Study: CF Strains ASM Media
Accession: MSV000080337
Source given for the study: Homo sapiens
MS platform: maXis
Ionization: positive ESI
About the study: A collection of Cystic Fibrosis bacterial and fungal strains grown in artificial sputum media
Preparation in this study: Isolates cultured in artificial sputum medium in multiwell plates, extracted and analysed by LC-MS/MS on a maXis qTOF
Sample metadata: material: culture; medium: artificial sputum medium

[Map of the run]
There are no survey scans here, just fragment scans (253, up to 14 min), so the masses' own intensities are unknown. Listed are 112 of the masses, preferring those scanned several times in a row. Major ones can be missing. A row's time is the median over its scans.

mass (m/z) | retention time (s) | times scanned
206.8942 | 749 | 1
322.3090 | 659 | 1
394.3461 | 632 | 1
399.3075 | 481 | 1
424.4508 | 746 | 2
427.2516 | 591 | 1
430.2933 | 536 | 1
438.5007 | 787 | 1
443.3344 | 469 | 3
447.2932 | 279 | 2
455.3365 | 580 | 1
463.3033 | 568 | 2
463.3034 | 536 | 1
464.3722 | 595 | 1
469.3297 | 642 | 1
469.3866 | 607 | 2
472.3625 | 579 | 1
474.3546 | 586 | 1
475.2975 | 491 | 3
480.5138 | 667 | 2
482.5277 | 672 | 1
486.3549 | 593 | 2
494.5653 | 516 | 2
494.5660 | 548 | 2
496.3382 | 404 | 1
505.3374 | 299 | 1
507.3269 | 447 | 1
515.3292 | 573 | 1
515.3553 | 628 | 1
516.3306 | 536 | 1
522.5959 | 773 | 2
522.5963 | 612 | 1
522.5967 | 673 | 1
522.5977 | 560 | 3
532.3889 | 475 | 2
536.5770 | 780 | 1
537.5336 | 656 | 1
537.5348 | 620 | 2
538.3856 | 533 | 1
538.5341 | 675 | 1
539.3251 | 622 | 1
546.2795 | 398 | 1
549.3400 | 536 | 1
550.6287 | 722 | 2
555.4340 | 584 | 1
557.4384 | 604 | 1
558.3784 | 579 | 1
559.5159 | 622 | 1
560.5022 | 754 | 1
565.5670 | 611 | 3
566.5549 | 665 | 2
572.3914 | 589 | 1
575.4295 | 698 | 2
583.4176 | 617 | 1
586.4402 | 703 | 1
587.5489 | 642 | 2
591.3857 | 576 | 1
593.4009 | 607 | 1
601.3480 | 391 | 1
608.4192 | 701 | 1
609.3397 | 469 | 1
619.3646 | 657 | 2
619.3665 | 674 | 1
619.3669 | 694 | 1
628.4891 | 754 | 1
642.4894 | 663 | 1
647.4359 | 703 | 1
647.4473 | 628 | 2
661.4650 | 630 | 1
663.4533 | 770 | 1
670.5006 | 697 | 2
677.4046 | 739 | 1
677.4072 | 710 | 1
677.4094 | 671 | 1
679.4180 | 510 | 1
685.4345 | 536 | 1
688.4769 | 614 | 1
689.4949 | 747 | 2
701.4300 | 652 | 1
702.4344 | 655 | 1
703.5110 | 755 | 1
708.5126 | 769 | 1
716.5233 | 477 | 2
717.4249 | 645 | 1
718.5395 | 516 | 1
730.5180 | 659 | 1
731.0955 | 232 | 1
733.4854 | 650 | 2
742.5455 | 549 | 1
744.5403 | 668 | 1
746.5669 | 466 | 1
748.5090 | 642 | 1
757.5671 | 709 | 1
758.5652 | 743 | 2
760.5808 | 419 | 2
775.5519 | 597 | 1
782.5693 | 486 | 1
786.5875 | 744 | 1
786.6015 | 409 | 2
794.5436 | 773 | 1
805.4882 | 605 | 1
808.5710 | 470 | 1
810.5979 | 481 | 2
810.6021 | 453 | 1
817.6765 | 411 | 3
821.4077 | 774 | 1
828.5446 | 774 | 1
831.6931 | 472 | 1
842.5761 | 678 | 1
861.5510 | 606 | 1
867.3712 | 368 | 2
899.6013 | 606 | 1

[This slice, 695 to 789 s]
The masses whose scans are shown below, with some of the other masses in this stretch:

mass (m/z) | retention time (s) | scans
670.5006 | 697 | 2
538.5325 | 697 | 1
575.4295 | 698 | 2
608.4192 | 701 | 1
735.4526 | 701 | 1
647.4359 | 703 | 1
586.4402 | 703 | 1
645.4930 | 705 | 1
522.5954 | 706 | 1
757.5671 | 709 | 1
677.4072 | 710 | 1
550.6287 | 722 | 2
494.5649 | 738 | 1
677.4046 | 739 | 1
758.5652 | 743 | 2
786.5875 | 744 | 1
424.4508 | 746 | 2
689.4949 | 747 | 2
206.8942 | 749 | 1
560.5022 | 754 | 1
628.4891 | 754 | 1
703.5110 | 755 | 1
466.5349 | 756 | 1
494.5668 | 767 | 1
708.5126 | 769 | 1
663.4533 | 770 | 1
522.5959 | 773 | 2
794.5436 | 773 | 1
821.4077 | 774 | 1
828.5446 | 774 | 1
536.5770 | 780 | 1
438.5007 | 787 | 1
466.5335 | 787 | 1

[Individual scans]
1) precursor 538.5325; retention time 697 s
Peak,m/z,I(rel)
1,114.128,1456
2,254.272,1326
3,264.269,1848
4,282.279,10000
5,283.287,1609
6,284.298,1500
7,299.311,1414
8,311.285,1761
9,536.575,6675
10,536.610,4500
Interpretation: By mass alone: 114.128 C7H16N+. Formula: undetermined. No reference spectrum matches.

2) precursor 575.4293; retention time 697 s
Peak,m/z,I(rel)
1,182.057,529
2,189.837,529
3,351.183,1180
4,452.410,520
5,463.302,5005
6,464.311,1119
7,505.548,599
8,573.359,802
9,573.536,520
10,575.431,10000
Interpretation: Ion formula probably C33H60NaO6+. Estimated probability 0.57.
Fragment ions: 575.431 C33H60NaO6+ precursor | 463.302 C25H44NaO6+

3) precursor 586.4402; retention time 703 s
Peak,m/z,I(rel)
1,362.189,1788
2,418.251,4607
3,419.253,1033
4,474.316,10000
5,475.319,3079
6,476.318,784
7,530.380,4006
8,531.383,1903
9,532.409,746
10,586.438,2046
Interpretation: Ion formula probably C38H56N3O2+. A better scan would help confirm this.

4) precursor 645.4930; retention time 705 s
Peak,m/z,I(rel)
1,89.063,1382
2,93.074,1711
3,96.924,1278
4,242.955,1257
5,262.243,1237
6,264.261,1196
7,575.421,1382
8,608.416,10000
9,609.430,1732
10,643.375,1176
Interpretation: Ion formula probably C35H70N2O6P+. A better scan would help confirm this. Some main peaks are unassigned, so the spectrum may be mixed.

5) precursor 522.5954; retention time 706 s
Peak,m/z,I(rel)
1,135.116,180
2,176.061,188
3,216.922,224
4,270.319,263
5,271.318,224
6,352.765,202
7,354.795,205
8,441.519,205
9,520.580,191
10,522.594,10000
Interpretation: Ion formula probably C36H76N+. A better scan would help confirm this.

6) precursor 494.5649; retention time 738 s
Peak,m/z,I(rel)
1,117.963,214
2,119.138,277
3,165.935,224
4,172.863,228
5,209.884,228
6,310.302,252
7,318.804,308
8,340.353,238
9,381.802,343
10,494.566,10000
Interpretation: Ion formula probably C34H72N+. A better scan would help confirm this.

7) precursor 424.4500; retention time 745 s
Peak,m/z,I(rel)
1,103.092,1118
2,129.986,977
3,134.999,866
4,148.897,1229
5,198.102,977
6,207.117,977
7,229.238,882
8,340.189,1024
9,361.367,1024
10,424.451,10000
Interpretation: Ion formula probably C28H58NO+. A better scan would help confirm this.

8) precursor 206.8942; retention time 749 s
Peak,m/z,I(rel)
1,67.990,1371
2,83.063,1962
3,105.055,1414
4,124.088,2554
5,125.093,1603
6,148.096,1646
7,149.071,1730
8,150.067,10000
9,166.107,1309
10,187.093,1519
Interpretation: Formula: undetermined. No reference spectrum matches.

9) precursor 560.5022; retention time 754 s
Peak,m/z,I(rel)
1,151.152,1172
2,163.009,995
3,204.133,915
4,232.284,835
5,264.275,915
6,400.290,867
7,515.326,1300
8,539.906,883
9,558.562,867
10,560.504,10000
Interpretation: Composition C34H67NNaO3+; not identified further. Another ion of the same compound would help confirm this.

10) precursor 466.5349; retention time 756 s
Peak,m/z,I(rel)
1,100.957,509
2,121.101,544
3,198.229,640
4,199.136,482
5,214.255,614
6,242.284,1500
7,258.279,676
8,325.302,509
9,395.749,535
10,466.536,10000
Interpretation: Ion formula probably C32H68N+.

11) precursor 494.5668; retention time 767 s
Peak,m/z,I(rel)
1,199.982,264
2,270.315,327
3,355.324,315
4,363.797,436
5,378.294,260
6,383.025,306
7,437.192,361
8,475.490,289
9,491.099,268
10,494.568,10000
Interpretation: Ion formula probably C34H72N+. A better scan would help confirm this.

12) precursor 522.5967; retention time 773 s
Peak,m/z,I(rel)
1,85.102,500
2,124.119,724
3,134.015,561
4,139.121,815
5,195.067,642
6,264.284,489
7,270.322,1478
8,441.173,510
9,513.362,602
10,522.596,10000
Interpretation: Ion formula probably C36H76N+.

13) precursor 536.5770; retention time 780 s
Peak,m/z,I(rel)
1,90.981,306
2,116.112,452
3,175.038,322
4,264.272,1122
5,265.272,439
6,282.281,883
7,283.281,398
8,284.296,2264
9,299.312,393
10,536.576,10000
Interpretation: Ion formula probably C36H74NO+.

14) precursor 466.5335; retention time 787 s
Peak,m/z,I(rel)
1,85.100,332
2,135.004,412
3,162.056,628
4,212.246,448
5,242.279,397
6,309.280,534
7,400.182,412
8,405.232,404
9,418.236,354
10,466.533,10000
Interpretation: Ion formula probably C32H68N+. A better scan would help confirm this.

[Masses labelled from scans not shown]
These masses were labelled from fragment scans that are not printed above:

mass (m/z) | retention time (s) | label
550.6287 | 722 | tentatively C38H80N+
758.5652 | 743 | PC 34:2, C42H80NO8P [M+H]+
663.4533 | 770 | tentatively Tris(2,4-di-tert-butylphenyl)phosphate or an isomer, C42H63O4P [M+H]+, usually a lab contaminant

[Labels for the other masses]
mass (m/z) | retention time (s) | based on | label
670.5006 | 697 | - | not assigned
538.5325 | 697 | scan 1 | not assigned
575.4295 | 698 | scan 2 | tentatively C33H60NaO6+
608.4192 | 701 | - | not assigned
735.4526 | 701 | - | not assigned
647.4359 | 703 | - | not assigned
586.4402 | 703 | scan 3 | tentatively C38H56N3O2+
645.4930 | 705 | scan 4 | tentatively C35H70N2O6P+ (the spectrum may be mixed)
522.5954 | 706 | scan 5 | tentatively C36H76N+
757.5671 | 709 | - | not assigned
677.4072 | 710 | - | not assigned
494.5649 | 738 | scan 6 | tentatively C34H72N+
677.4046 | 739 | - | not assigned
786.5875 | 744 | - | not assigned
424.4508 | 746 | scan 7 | tentatively C28H58NO+
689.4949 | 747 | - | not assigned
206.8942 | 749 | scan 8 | not assigned
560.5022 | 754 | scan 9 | probably C34H67NNaO3+
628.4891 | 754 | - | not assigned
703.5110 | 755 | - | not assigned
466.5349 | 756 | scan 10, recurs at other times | tentatively C32H68N+ (perhaps background, or a peak's tail)
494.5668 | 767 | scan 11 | tentatively C34H72N+
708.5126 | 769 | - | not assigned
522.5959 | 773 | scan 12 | tentatively C36H76N+
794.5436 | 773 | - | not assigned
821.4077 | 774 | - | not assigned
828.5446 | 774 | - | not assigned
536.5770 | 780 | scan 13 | tentatively C36H74NO+
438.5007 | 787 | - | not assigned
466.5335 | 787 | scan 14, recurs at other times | tentatively C32H68N+ (perhaps background, or a peak's tail)